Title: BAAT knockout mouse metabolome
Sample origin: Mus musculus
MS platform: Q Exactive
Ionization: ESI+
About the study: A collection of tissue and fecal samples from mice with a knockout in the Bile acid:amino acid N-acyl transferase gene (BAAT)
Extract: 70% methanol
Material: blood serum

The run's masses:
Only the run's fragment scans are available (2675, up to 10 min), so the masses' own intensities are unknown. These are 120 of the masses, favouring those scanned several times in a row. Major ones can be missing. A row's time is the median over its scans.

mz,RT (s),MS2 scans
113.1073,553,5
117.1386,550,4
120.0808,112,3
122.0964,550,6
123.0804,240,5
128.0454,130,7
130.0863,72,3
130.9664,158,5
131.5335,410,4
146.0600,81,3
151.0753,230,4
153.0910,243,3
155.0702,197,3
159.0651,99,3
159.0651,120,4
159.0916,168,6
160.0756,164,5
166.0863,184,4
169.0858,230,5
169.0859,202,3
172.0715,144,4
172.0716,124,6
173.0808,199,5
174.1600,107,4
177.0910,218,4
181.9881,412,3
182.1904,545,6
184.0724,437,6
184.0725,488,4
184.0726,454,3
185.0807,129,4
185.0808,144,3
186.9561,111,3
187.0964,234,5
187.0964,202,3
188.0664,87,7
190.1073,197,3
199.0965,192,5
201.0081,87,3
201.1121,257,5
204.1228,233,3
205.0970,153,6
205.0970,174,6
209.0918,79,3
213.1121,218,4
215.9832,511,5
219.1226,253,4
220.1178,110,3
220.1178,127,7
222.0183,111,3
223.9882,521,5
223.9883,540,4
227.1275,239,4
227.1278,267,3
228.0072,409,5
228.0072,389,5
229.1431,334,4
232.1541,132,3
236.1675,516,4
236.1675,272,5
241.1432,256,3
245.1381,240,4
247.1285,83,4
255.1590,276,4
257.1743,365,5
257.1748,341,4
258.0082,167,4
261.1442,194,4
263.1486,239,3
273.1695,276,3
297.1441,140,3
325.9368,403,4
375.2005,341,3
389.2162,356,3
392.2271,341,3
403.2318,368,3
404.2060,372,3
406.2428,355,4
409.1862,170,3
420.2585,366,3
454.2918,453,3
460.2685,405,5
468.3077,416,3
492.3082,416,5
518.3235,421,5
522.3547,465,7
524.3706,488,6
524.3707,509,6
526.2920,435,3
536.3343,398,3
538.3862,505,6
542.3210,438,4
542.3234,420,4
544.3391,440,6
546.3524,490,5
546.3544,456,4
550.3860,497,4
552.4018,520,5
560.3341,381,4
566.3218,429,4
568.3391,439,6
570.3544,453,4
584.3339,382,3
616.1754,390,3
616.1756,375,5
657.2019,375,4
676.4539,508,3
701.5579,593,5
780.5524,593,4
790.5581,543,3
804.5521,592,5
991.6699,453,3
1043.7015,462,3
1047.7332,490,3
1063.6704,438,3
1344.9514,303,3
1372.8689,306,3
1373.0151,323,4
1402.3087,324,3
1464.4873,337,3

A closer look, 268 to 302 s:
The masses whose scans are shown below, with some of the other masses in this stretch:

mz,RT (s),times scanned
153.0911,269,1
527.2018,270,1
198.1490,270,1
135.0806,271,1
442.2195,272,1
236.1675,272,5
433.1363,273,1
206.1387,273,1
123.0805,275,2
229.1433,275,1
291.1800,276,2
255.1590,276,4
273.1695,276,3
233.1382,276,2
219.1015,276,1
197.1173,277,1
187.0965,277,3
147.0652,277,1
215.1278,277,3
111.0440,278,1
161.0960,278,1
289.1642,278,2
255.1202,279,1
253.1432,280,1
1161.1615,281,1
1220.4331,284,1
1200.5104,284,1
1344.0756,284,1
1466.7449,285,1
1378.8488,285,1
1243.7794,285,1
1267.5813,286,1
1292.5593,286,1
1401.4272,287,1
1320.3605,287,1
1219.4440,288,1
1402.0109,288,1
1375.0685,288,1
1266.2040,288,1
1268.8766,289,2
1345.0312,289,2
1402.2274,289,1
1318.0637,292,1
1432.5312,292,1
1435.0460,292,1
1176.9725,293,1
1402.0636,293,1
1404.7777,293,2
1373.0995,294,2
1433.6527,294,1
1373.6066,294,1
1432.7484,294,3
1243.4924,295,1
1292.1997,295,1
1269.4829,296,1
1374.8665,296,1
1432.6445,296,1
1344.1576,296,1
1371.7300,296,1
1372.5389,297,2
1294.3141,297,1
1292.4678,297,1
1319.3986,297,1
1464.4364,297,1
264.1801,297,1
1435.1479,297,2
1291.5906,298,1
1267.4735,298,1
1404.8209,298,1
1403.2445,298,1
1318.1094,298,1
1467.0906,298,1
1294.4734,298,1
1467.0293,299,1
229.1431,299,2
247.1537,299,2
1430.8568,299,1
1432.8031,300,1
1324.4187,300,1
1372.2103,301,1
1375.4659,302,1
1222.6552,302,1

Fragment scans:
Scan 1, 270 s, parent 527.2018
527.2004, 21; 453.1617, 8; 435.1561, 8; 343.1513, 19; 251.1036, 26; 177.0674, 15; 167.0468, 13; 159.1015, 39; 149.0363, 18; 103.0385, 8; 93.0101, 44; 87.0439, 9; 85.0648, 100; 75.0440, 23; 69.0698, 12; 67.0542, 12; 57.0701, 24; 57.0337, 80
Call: Small ions: 159.1015 C8H15O3+, 103.0385 C4H7O3+, 87.0439 C4H7O2+, 85.0648 C5H9O+, 75.0440 C3H7O2+, 69.0698 C5H9+, 67.0542 C5H7+, 57.0701 C4H9+, 57.0337 C3H5O+.

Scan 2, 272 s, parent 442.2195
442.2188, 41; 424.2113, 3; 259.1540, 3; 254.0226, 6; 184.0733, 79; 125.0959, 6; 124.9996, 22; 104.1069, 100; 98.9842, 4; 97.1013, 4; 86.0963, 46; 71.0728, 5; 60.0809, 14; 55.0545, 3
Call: Ion C18H37NO9P+, likely [M+H]+ of C18H36NO9P; structure open. Estimated probability 0.90. Class: Glycerophospholipids.
Annotated peaks:
- 60.0809 C3H10N+
- 86.0963 C5H12N+
- 97.1013 C7H13+
- 98.9842 H4O4P+
- 104.1069 C5H14NO+
- 124.9996 C2H6O4P+
- 125.0959 C8H13O+
- 184.0733 C5H15NO4P+
- 442.2188 C18H37NO9P+ precursor

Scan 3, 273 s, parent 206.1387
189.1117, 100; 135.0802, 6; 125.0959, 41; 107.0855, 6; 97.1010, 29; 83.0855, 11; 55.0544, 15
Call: Composition C9H20NO4+; not identified further. Estimated probability 1.00. Class: Fatty Acyls.
Annotated peaks:
- 55.0544 C4H7+
- 83.0855 C6H11+
- 97.1010 C7H13+
- 107.0855 C8H11+
- 125.0959 C8H13O+
- 135.0802 C9H11O+
- 189.1117 C9H17O4+ (loss of NH3)

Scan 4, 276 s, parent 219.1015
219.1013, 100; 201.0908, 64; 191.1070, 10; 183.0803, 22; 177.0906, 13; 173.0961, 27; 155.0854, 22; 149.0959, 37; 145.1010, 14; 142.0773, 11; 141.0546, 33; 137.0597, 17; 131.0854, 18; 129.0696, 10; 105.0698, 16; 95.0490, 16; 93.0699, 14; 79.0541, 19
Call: Composition C13H15O3+; not identified further. Estimated probability 0.99.
Annotated peaks:
- 79.0541 C6H7+
- 93.0699 C7H9+
- 95.0490 C6H7O+
- 105.0698 C8H9+
- 129.0696 C10H9+ (loss of C3H6O3)
- 131.0854 C10H11+ (loss of C3H4O3)
- 137.0597 C8H9O2+ (loss of C5H6O)
- 141.0546 C7H9O3+ (loss of C6H6)
- 142.0773 C11H10+•
- 145.1010 C11H13+ (loss of C2H2O3)
- 149.0959 C10H13O+ (loss of C3H2O2)
- 155.0854 C12H11+ (loss of CH2O2 + H2O)
- 173.0961 C12H13O+ (loss of CH2O2)
- 177.0906 C11H13O2+ (loss of C2H2O)
- 183.0803 C13H11O+ (loss of 2 H2O)
- 191.1070 C12H15O2+ (loss of CO)
- 201.0908 C13H13O2+ (loss of H2O)
- 219.1013 C13H15O3+ precursor

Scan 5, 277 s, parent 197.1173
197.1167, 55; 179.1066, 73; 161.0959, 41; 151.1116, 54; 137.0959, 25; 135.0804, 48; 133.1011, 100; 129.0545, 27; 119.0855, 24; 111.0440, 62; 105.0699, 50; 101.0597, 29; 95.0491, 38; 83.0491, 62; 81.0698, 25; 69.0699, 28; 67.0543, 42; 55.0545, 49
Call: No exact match. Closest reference: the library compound, CC(=O)CCCCC(=O)CCCCC(=O)O ([M+H-H2O]+ 211.1329), shifted by -14.0157 (-CH2). 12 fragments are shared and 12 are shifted. Ion formula C11H17O3+. The link is tentative.
Annotated peaks:
- 55.0545 C4H7+
- 67.0543 C5H7+
- 69.0699 C5H9+
- 81.0698 C6H9+
- 83.0491 C5H7O+
- 95.0491 C6H7O+
- 101.0597 C5H9O2+ (loss of C6H8O)
- 105.0699 C8H9+ (loss of C3H8O3)
- 111.0440 C6H7O2+ (loss of C5H10O)
- 119.0855 C9H11+ (loss of C2H6O3)
- 129.0545 C6H9O3+ (loss of C5H8)
- 133.1011 C10H13+ (loss of CH2O2 + H2O)
- 135.0804 C9H11O+ (loss of C2H6O2)
- 137.0959 C9H13O+ (loss of C2H4O2)
- 151.1116 C10H15O+ (loss of CH2O2)
- 161.0959 C11H13O+ (loss of 2 H2O)
- 179.1066 C11H15O2+ (loss of H2O)
- 197.1167 C11H17O3+ precursor

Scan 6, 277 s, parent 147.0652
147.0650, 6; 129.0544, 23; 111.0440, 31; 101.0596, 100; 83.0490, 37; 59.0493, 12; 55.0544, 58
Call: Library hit: adipic acid; C6H10O4; [M+H]+; O=C(O)CCCCC(=O)O.
Annotated peaks:
- 55.0544 C4H7+ (loss of C2H4O4)
- 59.0493 C3H7O+ (loss of C3H4O3)
- 83.0490 C5H7O+ (loss of CH2O2 + H2O)
- 101.0596 C5H9O2+ (loss of CH2O2)
- 111.0440 C6H7O2+ (loss of 2 H2O)
- 129.0544 C6H9O3+ (loss of H2O)
- 147.0650 C6H11O4+ precursor

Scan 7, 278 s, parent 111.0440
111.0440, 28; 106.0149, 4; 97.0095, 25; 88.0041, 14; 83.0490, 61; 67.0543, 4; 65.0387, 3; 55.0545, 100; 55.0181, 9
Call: Elutes with scan 6, and the two masses fit one molecule, C6H10O4, as [M+H]+ there and [M+H-2H2O]+ here. The ion is then C6H7O2+.
Annotated peaks:
- 55.0181 C3H3O+ (loss of C3H4O)
- 55.0545 C4H7+ (loss of C2O2)
- 67.0543 C5H7+ (loss of CO2)
- 83.0490 C5H7O+ (loss of CO)
- 111.0440 C6H7O2+ precursor

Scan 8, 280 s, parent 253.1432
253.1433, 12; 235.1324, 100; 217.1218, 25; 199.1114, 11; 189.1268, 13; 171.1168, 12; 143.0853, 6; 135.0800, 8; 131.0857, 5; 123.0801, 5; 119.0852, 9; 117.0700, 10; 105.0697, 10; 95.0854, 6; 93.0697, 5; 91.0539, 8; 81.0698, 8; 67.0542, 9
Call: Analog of 14-Hydroxy-Parthenolide (C=C1C(=O)OC2C1CCC(CO)=CCCC1(C)OC21); mass difference -12.0000, -C. (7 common, 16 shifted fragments) Likely C14H20O4, observed as [M+H]+. Treat the relationship as a lead only.
Annotated peaks:
- 81.0698 C6H9+
- 91.0539 C7H7+
- 93.0697 C7H9+
- 95.0854 C7H11+
- 105.0697 C8H9+
- 117.0700 C9H9+
- 119.0852 C9H11+
- 123.0801 C8H11O+
- 131.0857 C10H11+
- 135.0800 C9H11O+
- 143.0853 C11H11+
- 171.1168 C13H15+
- 189.1268 C13H17O+ (loss of CH2O2 + H2O)
- 199.1114 C14H15O+ (loss of 3 H2O)
- 217.1218 C14H17O2+ (loss of 2 H2O)
- 235.1324 C14H19O3+ (loss of H2O)
- 253.1433 C14H21O4+ precursor

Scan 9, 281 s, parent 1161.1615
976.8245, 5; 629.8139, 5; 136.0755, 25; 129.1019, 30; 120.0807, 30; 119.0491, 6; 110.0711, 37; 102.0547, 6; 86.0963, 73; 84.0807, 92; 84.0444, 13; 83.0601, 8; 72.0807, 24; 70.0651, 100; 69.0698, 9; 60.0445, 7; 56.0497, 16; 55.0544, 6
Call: Small ions: 136.0755 C8H10NO+, 129.1019 C6H13N2O+, 120.0807 C8H10N+, 110.0711 C5H8N3+, 102.0547 C4H8NO2+, 86.0963 C5H12N+, 84.0807 C5H10N+, 84.0444 C4H6NO+, 83.0601 C4H7N2+, 72.0807 C4H10N+, 70.0651 C4H8N+, 69.0698 C5H9+, 60.0445 C2H6NO+, 56.0497 C3H6N+, 55.0544 C4H7+. Often a marker: 136.0755 (tyrosine immonium), 120.0807 (phenylalanine immonium), 110.0711 (histidine immonium); isomers are possible.

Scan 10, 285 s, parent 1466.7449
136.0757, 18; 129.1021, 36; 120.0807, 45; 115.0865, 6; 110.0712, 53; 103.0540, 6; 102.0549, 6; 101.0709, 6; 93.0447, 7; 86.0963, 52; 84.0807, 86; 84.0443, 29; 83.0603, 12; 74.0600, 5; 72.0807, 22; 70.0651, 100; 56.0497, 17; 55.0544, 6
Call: Small ions: 136.0757 C8H10NO+, 129.1021 C6H13N2O+, 120.0807 C8H10N+, 115.0865 C5H11N2O+, 110.0712 C5H8N3+, 103.0540 C8H7+, 102.0549 C4H8NO2+, 101.0709 C4H9N2O+, 93.0447 C5H5N2+, 86.0963 C5H12N+, 84.0807 C5H10N+, 84.0443 C4H6NO+, 83.0603 C4H7N2+, 74.0600 C3H8NO+, 72.0807 C4H10N+, 70.0651 C4H8N+, 56.0497 C3H6N+, 55.0544 C4H7+. Often a marker: 136.0757 (tyrosine immonium), 120.0807 (phenylalanine immonium), 110.0712 (histidine immonium); isomers are possible.

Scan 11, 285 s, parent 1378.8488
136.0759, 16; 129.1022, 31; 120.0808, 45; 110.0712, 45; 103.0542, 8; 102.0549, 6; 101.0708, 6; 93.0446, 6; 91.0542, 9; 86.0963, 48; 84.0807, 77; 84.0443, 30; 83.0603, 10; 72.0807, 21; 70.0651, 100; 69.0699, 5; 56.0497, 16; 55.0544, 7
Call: Small ions: 136.0759 C8H10NO+, 129.1022 C6H13N2O+, 120.0808 C8H10N+, 110.0712 C5H8N3+, 103.0542 C8H7+, 102.0549 C4H8NO2+, 101.0708 C4H9N2O+, 93.0446 C5H5N2+, 91.0542 C7H7+, 86.0963 C5H12N+, 84.0807 C5H10N+, 84.0443 C4H6NO+, 83.0603 C4H7N2+, 72.0807 C4H10N+, 70.0651 C4H8N+, 56.0497 C3H6N+, 55.0544 C4H7+. Often a marker: 136.0759 (tyrosine immonium), 120.0808 (phenylalanine immonium), 110.0712 (histidine immonium); isomers are possible.

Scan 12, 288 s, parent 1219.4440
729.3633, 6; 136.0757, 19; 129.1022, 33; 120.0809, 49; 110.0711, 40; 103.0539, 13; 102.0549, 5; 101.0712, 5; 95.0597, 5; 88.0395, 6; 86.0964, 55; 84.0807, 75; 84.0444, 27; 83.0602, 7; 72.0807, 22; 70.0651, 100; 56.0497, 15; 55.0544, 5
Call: Small ions: 136.0757 C8H10NO+, 129.1022 C6H13N2O+, 120.0809 C8H10N+, 110.0711 C5H8N3+, 103.0539 C8H7+, 102.0549 C4H8NO2+, 101.0712 C4H9N2O+, 88.0395 C3H6NO2+, 86.0964 C5H12N+, 84.0807 C5H10N+, 84.0444 C4H6NO+, 83.0602 C4H7N2+, 72.0807 C4H10N+, 70.0651 C4H8N+, 56.0497 C3H6N+, 55.0544 C4H7+. Often a marker: 136.0757 (tyrosine immonium), 120.0809 (phenylalanine immonium), 110.0711 (histidine immonium); isomers are possible.

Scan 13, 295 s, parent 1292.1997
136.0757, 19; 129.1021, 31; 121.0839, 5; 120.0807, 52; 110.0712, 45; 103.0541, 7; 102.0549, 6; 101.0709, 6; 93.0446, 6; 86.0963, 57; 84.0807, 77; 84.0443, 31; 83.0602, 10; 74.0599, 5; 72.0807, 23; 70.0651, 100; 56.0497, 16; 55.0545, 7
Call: Small ions: 136.0757 C8H10NO+, 129.1021 C6H13N2O+, 120.0807 C8H10N+, 110.0712 C5H8N3+, 103.0541 C8H7+, 102.0549 C4H8NO2+, 101.0709 C4H9N2O+, 93.0446 C5H5N2+, 86.0963 C5H12N+, 84.0807 C5H10N+, 84.0443 C4H6NO+, 83.0602 C4H7N2+, 74.0599 C3H8NO+, 72.0807 C4H10N+, 70.0651 C4H8N+, 56.0497 C3H6N+, 55.0545 C4H7+. Often a marker: 136.0757 (tyrosine immonium), 120.0807 (phenylalanine immonium), 110.0712 (histidine immonium); isomers are possible.

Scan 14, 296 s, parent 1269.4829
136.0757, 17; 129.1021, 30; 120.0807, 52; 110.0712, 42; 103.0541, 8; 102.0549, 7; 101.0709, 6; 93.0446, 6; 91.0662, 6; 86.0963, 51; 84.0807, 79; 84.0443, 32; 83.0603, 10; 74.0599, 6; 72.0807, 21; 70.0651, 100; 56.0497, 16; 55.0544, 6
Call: Small ions: 136.0757 C8H10NO+, 129.1021 C6H13N2O+, 120.0807 C8H10N+, 110.0712 C5H8N3+, 103.0541 C8H7+, 102.0549 C4H8NO2+, 101.0709 C4H9N2O+, 93.0446 C5H5N2+, 86.0963 C5H12N+, 84.0807 C5H10N+, 84.0443 C4H6NO+, 83.0603 C4H7N2+, 74.0599 C3H8NO+, 72.0807 C4H10N+, 70.0651 C4H8N+, 56.0497 C3H6N+, 55.0544 C4H7+. Often a marker: 136.0757 (tyrosine immonium), 120.0807 (phenylalanine immonium), 110.0712 (histidine immonium); isomers are possible.

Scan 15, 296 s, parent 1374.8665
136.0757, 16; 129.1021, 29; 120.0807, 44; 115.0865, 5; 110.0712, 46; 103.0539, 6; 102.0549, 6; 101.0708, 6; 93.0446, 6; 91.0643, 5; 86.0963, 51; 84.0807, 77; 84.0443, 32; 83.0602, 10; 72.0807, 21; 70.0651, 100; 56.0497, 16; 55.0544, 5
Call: Small ions: 136.0757 C8H10NO+, 129.1021 C6H13N2O+, 120.0807 C8H10N+, 110.0712 C5H8N3+, 103.0539 C8H7+, 102.0549 C4H8NO2+, 101.0708 C4H9N2O+, 93.0446 C5H5N2+, 86.0963 C5H12N+, 84.0807 C5H10N+, 84.0443 C4H6NO+, 83.0602 C4H7N2+, 72.0807 C4H10N+, 70.0651 C4H8N+, 56.0497 C3H6N+, 55.0544 C4H7+. Often a marker: 136.0757 (tyrosine immonium), 120.0807 (phenylalanine immonium), 110.0712 (histidine immonium); isomers are possible.

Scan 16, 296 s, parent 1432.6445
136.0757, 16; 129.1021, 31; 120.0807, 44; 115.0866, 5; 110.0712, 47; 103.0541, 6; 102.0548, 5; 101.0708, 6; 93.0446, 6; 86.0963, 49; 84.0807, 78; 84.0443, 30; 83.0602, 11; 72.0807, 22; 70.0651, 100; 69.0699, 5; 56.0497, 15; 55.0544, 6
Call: Small ions: 136.0757 C8H10NO+, 129.1021 C6H13N2O+, 120.0807 C8H10N+, 115.0866 C5H11N2O+, 110.0712 C5H8N3+, 103.0541 C8H7+, 102.0548 C4H8NO2+, 101.0708 C4H9N2O+, 93.0446 C5H5N2+, 86.0963 C5H12N+, 84.0807 C5H10N+, 84.0443 C4H6NO+, 83.0602 C4H7N2+, 72.0807 C4H10N+, 70.0651 C4H8N+, 56.0497 C3H6N+, 55.0544 C4H7+. Often a marker: 136.0757 (tyrosine immonium), 120.0807 (phenylalanine immonium), 110.0712 (histidine immonium); isomers are possible.

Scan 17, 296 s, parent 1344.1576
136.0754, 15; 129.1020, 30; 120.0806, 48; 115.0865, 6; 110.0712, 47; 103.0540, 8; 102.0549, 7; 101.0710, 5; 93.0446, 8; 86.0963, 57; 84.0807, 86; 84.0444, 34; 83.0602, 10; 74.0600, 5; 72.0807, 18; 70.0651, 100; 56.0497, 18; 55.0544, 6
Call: Small ions: 136.0754 C8H10NO+, 129.1020 C6H13N2O+, 120.0806 C8H10N+, 115.0865 C5H11N2O+, 110.0712 C5H8N3+, 103.0540 C8H7+, 102.0549 C4H8NO2+, 101.0710 C4H9N2O+, 93.0446 C5H5N2+, 86.0963 C5H12N+, 84.0807 C5H10N+, 84.0444 C4H6NO+, 83.0602 C4H7N2+, 74.0600 C3H8NO+, 72.0807 C4H10N+, 70.0651 C4H8N+, 56.0497 C3H6N+, 55.0544 C4H7+. Often a marker: 120.0806 (phenylalanine immonium), 110.0712 (histidine immonium), 86.0963 (leucine or isoleucine immonium); isomers are possible.

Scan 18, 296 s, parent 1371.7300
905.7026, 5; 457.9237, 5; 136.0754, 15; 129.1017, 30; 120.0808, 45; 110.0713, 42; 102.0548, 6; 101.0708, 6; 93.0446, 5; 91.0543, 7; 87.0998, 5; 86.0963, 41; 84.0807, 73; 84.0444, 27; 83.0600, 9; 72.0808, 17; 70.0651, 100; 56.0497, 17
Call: Small ions: 136.0754 C8H10NO+, 129.1017 C6H13N2O+, 120.0808 C8H10N+, 110.0713 C5H8N3+, 102.0548 C4H8NO2+, 101.0708 C4H9N2O+, 93.0446 C5H5N2+, 91.0543 C7H7+, 86.0963 C5H12N+, 84.0807 C5H10N+, 84.0444 C4H6NO+, 83.0600 C4H7N2+, 72.0808 C4H10N+, 70.0651 C4H8N+, 56.0497 C3H6N+. Often a marker: 120.0808 (phenylalanine immonium), 110.0713 (histidine immonium), 86.0963 (leucine or isoleucine immonium); isomers are possible.

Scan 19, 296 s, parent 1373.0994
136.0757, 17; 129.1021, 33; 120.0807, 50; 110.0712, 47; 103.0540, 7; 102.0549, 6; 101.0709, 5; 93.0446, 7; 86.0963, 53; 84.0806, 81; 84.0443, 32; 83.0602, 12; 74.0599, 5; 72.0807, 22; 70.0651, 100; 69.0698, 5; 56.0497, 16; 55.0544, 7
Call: Small ions: 136.0757 C8H10NO+, 129.1021 C6H13N2O+, 120.0807 C8H10N+, 110.0712 C5H8N3+, 103.0540 C8H7+, 102.0549 C4H8NO2+, 101.0709 C4H9N2O+, 93.0446 C5H5N2+, 86.0963 C5H12N+, 84.0806 C5H10N+, 84.0443 C4H6NO+, 83.0602 C4H7N2+, 72.0807 C4H10N+, 70.0651 C4H8N+, 56.0497 C3H6N+, 55.0544 C4H7+. Often a marker: 136.0757 (tyrosine immonium), 120.0807 (phenylalanine immonium), 110.0712 (histidine immonium); isomers are possible.

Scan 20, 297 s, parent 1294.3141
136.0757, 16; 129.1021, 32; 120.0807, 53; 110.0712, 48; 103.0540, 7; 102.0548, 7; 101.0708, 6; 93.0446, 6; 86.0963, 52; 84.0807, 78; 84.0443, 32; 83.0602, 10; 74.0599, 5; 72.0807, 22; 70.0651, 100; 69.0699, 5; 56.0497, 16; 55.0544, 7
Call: Small ions: 136.0757 C8H10NO+, 129.1021 C6H13N2O+, 120.0807 C8H10N+, 110.0712 C5H8N3+, 103.0540 C8H7+, 102.0548 C4H8NO2+, 101.0708 C4H9N2O+, 93.0446 C5H5N2+, 86.0963 C5H12N+, 84.0807 C5H10N+, 84.0443 C4H6NO+, 83.0602 C4H7N2+, 74.0599 C3H8NO+, 72.0807 C4H10N+, 70.0651 C4H8N+, 69.0699 C5H9+, 56.0497 C3H6N+, 55.0544 C4H7+. Often a marker: 136.0757 (tyrosine immonium), 120.0807 (phenylalanine immonium), 110.0712 (histidine immonium); isomers are possible.

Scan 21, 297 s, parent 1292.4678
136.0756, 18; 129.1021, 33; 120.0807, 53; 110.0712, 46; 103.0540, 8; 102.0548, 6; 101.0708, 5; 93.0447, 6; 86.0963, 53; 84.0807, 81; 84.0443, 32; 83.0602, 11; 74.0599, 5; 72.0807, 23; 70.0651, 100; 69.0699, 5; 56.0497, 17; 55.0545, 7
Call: Small ions: 136.0756 C8H10NO+, 129.1021 C6H13N2O+, 120.0807 C8H10N+, 110.0712 C5H8N3+, 103.0540 C8H7+, 102.0548 C4H8NO2+, 101.0708 C4H9N2O+, 93.0447 C5H5N2+, 86.0963 C5H12N+, 84.0807 C5H10N+, 84.0443 C4H6NO+, 83.0602 C4H7N2+, 74.0599 C3H8NO+, 72.0807 C4H10N+, 70.0651 C4H8N+, 56.0497 C3H6N+, 55.0545 C4H7+. Often a marker: 136.0756 (tyrosine immonium), 120.0807 (phenylalanine immonium), 110.0712 (histidine immonium); isomers are possible.

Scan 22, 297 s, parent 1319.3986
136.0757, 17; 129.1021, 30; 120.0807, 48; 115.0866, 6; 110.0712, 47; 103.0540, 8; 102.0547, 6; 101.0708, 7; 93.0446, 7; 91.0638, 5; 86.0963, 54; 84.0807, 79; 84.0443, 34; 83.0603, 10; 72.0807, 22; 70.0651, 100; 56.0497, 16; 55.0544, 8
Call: Small ions: 136.0757 C8H10NO+, 129.1021 C6H13N2O+, 120.0807 C8H10N+, 115.0866 C5H11N2O+, 110.0712 C5H8N3+, 103.0540 C8H7+, 102.0547 C4H8NO2+, 101.0708 C4H9N2O+, 93.0446 C5H5N2+, 86.0963 C5H12N+, 84.0807 C5H10N+, 84.0443 C4H6NO+, 83.0603 C4H7N2+, 72.0807 C4H10N+, 70.0651 C4H8N+, 56.0497 C3H6N+, 55.0544 C4H7+. Often a marker: 136.0757 (tyrosine immonium), 120.0807 (phenylalanine immonium), 110.0712 (histidine immonium); isomers are possible.

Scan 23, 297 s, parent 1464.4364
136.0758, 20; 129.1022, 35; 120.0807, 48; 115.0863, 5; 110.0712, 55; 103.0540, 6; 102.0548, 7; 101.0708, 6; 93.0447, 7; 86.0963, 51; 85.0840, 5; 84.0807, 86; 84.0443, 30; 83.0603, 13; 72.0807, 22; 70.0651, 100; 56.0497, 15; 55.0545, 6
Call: Small ions: 136.0758 C8H10NO+, 129.1022 C6H13N2O+, 120.0807 C8H10N+, 115.0863 C5H11N2O+, 110.0712 C5H8N3+, 103.0540 C8H7+, 102.0548 C4H8NO2+, 101.0708 C4H9N2O+, 93.0447 C5H5N2+, 86.0963 C5H12N+, 84.0807 C5H10N+, 84.0443 C4H6NO+, 83.0603 C4H7N2+, 72.0807 C4H10N+, 70.0651 C4H8N+, 56.0497 C3H6N+, 55.0545 C4H7+. Often a marker: 136.0758 (tyrosine immonium), 120.0807 (phenylalanine immonium), 110.0712 (histidine immonium); isomers are possible.

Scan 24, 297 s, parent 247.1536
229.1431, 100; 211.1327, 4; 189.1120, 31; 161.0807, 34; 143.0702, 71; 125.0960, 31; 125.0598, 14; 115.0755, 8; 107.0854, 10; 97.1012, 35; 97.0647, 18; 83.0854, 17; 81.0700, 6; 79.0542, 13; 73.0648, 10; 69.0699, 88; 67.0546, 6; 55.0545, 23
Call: [M+H]+ of C12H22O5; best candidate, uncertain: 9-(3-hydroxypropoxy)-9-oxononanoic acid, O=C(O)CCCCCCCC(=O)OCCCO. Estimated probability 0.56.
Candidates for C12H22O5 [M+H]+, with the chance of each:
- 9-(3-hydroxypropoxy)-9-oxononanoic acid, O=C(O)CCCCCCCC(=O)OCCCO: 0.56
- 7-(5-hydroxypentoxy)-7-oxoheptanoic acid, O=C(O)CCCCCC(=O)OCCCCCO: 0.08
- 9-(2-hydroxypropoxy)-9-oxononanoic acid, CC(O)COC(=O)CCCCCCCC(=O)O: 0.04
- something else: 0.32
Annotated peaks:
- 55.0545 C4H7+
- 67.0546 C5H7+
- 69.0699 C5H9+
- 73.0648 C4H9O+
- 79.0542 C6H7+
- 81.0700 C6H9+
- 83.0854 C6H11+
- 97.0647 C6H9O+
- 97.1012 C7H13+
- 107.0854 C8H11+
- 115.0755 C6H11O2+
- 125.0598 C7H9O2+
- 125.0960 C8H13O+
- 143.0702 C7H11O3+
- 161.0807 C7H13O4+ (loss of C5H10O)
- 189.1120 C9H17O4+ (loss of C3H6O)
- 211.1327 C12H19O3+ (loss of 2 H2O)
- 229.1431 C12H21O4+ (loss of H2O)

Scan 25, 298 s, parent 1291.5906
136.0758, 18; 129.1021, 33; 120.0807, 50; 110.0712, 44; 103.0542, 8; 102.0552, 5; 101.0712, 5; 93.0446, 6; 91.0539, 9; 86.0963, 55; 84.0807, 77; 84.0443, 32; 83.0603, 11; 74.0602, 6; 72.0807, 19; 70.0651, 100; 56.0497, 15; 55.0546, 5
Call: Ion C68H84N8NaO16+, likely [2M+Na]+ of C34H42N4O8; structure open. This ion alone may not settle the call. Estimated probability 0.81.
Annotated peaks:
- 55.0546 C4H7+
- 56.0497 C3H6N+
- 70.0651 C4H8N+
- 72.0807 C4H10N+
- 74.0602 C3H8NO+
- 83.0603 C4H7N2+
- 84.0443 C4H6NO+
- 84.0807 C5H10N+
- 86.0963 C5H12N+
- 91.0539 C7H7+
- 93.0446 C5H5N2+
- 101.0712 C4H9N2O+
- 102.0552 C4H8NO2+
- 103.0542 C8H7+
- 110.0712 C5H8N3+
- 120.0807 C8H10N+
- 129.1021 C6H13N2O+
- 136.0758 C8H10NO+

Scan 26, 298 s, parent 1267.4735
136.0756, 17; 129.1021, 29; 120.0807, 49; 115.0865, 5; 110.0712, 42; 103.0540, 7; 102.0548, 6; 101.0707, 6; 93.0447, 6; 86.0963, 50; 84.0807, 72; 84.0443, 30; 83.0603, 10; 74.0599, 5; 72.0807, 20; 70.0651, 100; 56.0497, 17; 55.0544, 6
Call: Small ions: 136.0756 C8H10NO+, 129.1021 C6H13N2O+, 120.0807 C8H10N+, 115.0865 C5H11N2O+, 110.0712 C5H8N3+, 103.0540 C8H7+, 102.0548 C4H8NO2+, 101.0707 C4H9N2O+, 93.0447 C5H5N2+, 86.0963 C5H12N+, 84.0807 C5H10N+, 84.0443 C4H6NO+, 83.0603 C4H7N2+, 72.0807 C4H10N+, 70.0651 C4H8N+, 56.0497 C3H6N+, 55.0544 C4H7+. Often a marker: 136.0756 (tyrosine immonium), 120.0807 (phenylalanine immonium), 110.0712 (histidine immonium); isomers are possible.

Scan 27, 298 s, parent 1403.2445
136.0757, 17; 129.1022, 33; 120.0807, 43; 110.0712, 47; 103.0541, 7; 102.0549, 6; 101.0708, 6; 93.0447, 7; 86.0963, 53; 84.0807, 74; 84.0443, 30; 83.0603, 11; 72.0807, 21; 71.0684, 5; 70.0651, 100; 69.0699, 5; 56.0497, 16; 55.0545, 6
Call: Small ions: 136.0757 C8H10NO+, 129.1022 C6H13N2O+, 120.0807 C8H10N+, 110.0712 C5H8N3+, 103.0541 C8H7+, 102.0549 C4H8NO2+, 101.0708 C4H9N2O+, 93.0447 C5H5N2+, 86.0963 C5H12N+, 84.0807 C5H10N+, 84.0443 C4H6NO+, 83.0603 C4H7N2+, 72.0807 C4H10N+, 70.0651 C4H8N+, 56.0497 C3H6N+, 55.0545 C4H7+. Often a marker: 136.0757 (tyrosine immonium), 120.0807 (phenylalanine immonium), 110.0712 (histidine immonium); isomers are possible.

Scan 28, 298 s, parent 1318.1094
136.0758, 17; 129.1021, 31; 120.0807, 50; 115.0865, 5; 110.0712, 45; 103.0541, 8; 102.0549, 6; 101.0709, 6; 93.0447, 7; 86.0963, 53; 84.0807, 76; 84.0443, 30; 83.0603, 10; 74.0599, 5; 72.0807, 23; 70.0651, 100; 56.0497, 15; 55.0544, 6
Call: Small ions: 136.0758 C8H10NO+, 129.1021 C6H13N2O+, 120.0807 C8H10N+, 115.0865 C5H11N2O+, 110.0712 C5H8N3+, 103.0541 C8H7+, 102.0549 C4H8NO2+, 101.0709 C4H9N2O+, 93.0447 C5H5N2+, 86.0963 C5H12N+, 84.0807 C5H10N+, 84.0443 C4H6NO+, 83.0603 C4H7N2+, 72.0807 C4H10N+, 70.0651 C4H8N+, 56.0497 C3H6N+, 55.0544 C4H7+. Often a marker: 136.0758 (tyrosine immonium), 120.0807 (phenylalanine immonium), 110.0712 (histidine immonium); isomers are possible.

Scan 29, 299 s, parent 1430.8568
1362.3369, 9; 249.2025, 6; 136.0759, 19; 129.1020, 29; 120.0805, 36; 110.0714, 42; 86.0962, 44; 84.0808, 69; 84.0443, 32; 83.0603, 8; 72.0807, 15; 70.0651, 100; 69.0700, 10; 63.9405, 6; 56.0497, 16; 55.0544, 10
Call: Small ions: 136.0759 C8H10NO+, 129.1020 C6H13N2O+, 120.0805 C8H10N+, 110.0714 C5H8N3+, 86.0962 C5H12N+, 84.0808 C5H10N+, 84.0443 C4H6NO+, 83.0603 C4H7N2+, 72.0807 C4H10N+, 70.0651 C4H8N+, 69.0700 C5H9+, 56.0497 C3H6N+, 55.0544 C4H7+. Often a marker: 136.0759 (tyrosine immonium), 120.0805 (phenylalanine immonium), 110.0714 (histidine immonium); isomers are possible.

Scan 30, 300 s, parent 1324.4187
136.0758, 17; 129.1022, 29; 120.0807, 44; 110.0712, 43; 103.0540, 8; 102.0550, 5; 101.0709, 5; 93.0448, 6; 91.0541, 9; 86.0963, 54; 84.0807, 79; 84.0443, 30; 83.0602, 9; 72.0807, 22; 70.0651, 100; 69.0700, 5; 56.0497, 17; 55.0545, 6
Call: Small ions: 136.0758 C8H10NO+, 129.1022 C6H13N2O+, 120.0807 C8H10N+, 110.0712 C5H8N3+, 103.0540 C8H7+, 102.0550 C4H8NO2+, 101.0709 C4H9N2O+, 93.0448 C5H5N2+, 91.0541 C7H7+, 86.0963 C5H12N+, 84.0807 C5H10N+, 84.0443 C4H6NO+, 83.0602 C4H7N2+, 72.0807 C4H10N+, 70.0651 C4H8N+, 69.0700 C5H9+, 56.0497 C3H6N+, 55.0545 C4H7+. Often a marker: 136.0758 (tyrosine immonium), 120.0807 (phenylalanine immonium), 110.0712 (histidine immonium); isomers are possible.

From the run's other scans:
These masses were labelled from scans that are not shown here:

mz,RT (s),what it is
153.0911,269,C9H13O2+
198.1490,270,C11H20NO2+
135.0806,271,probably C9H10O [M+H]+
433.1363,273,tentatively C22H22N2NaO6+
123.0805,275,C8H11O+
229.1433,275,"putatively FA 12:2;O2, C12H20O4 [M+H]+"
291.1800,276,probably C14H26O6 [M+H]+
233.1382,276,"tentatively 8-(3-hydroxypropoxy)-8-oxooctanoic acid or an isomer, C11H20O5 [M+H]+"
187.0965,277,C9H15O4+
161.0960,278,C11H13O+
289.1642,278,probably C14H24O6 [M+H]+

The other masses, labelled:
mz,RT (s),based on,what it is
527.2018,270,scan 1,unknown
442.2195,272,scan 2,probably C18H36NO9P [M+H]+
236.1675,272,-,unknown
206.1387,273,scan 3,C9H20NO4+
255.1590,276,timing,probably [M+H-2H2O]+ of the molecule that gives 291.1800 (C14H26O6)
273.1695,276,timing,probably [M+H-H2O]+ of the molecule that gives 291.1800 (C14H26O6)
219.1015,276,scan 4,C13H15O3+
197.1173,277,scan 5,C11H17O3+
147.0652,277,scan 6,"putatively adipic acid, C6H10O4 [M+H]+"
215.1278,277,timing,probably [M+H-H2O]+ of the molecule that gives 233.1382 (tentatively 8-(3-hydroxypropoxy)-8-oxooctanoic acid or an isomer)
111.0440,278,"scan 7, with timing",probably [M+H-2H2O]+ of the molecule that gives 147.0652 (putatively adipic acid)
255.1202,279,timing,probably [M+Na]+ of the molecule that gives 233.1382 (tentatively 8-(3-hydroxypropoxy)-8-oxooctanoic acid or an isomer)
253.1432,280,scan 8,probably C14H20O4 [M+H]+
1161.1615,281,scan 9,unknown
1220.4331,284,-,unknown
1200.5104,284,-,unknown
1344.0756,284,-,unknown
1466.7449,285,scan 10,unknown
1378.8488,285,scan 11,unknown
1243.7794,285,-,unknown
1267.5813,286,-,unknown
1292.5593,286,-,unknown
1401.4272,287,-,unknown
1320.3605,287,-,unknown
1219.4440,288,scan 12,unknown
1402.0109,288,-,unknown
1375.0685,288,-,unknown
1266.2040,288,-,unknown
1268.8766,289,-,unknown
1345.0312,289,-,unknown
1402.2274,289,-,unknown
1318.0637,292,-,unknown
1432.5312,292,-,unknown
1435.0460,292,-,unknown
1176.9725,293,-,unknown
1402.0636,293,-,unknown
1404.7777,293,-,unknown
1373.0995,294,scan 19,unknown
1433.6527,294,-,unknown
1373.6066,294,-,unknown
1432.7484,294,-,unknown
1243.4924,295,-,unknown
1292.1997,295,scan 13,unknown
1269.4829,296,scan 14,unknown
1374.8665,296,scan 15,unknown
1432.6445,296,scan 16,unknown
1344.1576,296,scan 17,unknown
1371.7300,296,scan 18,unknown
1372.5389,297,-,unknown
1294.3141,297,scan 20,unknown
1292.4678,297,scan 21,unknown
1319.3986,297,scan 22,unknown
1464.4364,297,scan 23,unknown
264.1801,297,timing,"probably [M+NH4]+ of the molecule that gives 247.1537 (tentatively 9-(3-hydroxypropoxy)-9-oxononanoic acid), usually a lab contaminant"
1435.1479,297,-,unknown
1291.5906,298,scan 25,probably C34H42N4O8 [2M+Na]+
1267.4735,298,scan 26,unknown
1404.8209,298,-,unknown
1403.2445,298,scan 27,unknown
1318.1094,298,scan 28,unknown
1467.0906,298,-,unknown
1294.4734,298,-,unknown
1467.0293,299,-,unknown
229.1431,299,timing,"probably [M+H-H2O]+ of the molecule that gives 247.1537 (tentatively 9-(3-hydroxypropoxy)-9-oxononanoic acid), usually a lab contaminant"
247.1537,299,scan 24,"tentatively 9-(3-hydroxypropoxy)-9-oxononanoic acid, C12H22O5 [M+H]+, usually a lab contaminant"
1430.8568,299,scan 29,unknown
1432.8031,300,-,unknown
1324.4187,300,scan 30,unknown
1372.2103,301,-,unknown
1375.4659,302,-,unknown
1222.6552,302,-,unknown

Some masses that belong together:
- At 276 s, 3 masses probably come from one molecule, C14H26O6: 291.1800 [M+H]+, 273.1695 [M+H-H2O]+ and 255.1590 [M+H-2H2O]+.
- At 276 s, 3 masses probably come from one molecule, tentatively 8-(3-hydroxypropoxy)-8-oxooctanoic acid or an isomer (C11H20O5): 233.1382 [M+H]+, 255.1202 [M+Na]+ and 215.1278 [M+H-H2O]+.
- At 277 s, 2 masses probably come from one molecule, putatively adipic acid (C6H10O4): 147.0652 [M+H]+ and 111.0440 [M+H-2H2O]+.
- At 299 s, 3 masses probably come from one molecule, tentatively 9-(3-hydroxypropoxy)-9-oxononanoic acid (C12H22O5), usually a lab contaminant: 247.1537 [M+H]+, 264.1801 [M+NH4]+ and 229.1431 [M+H-H2O]+.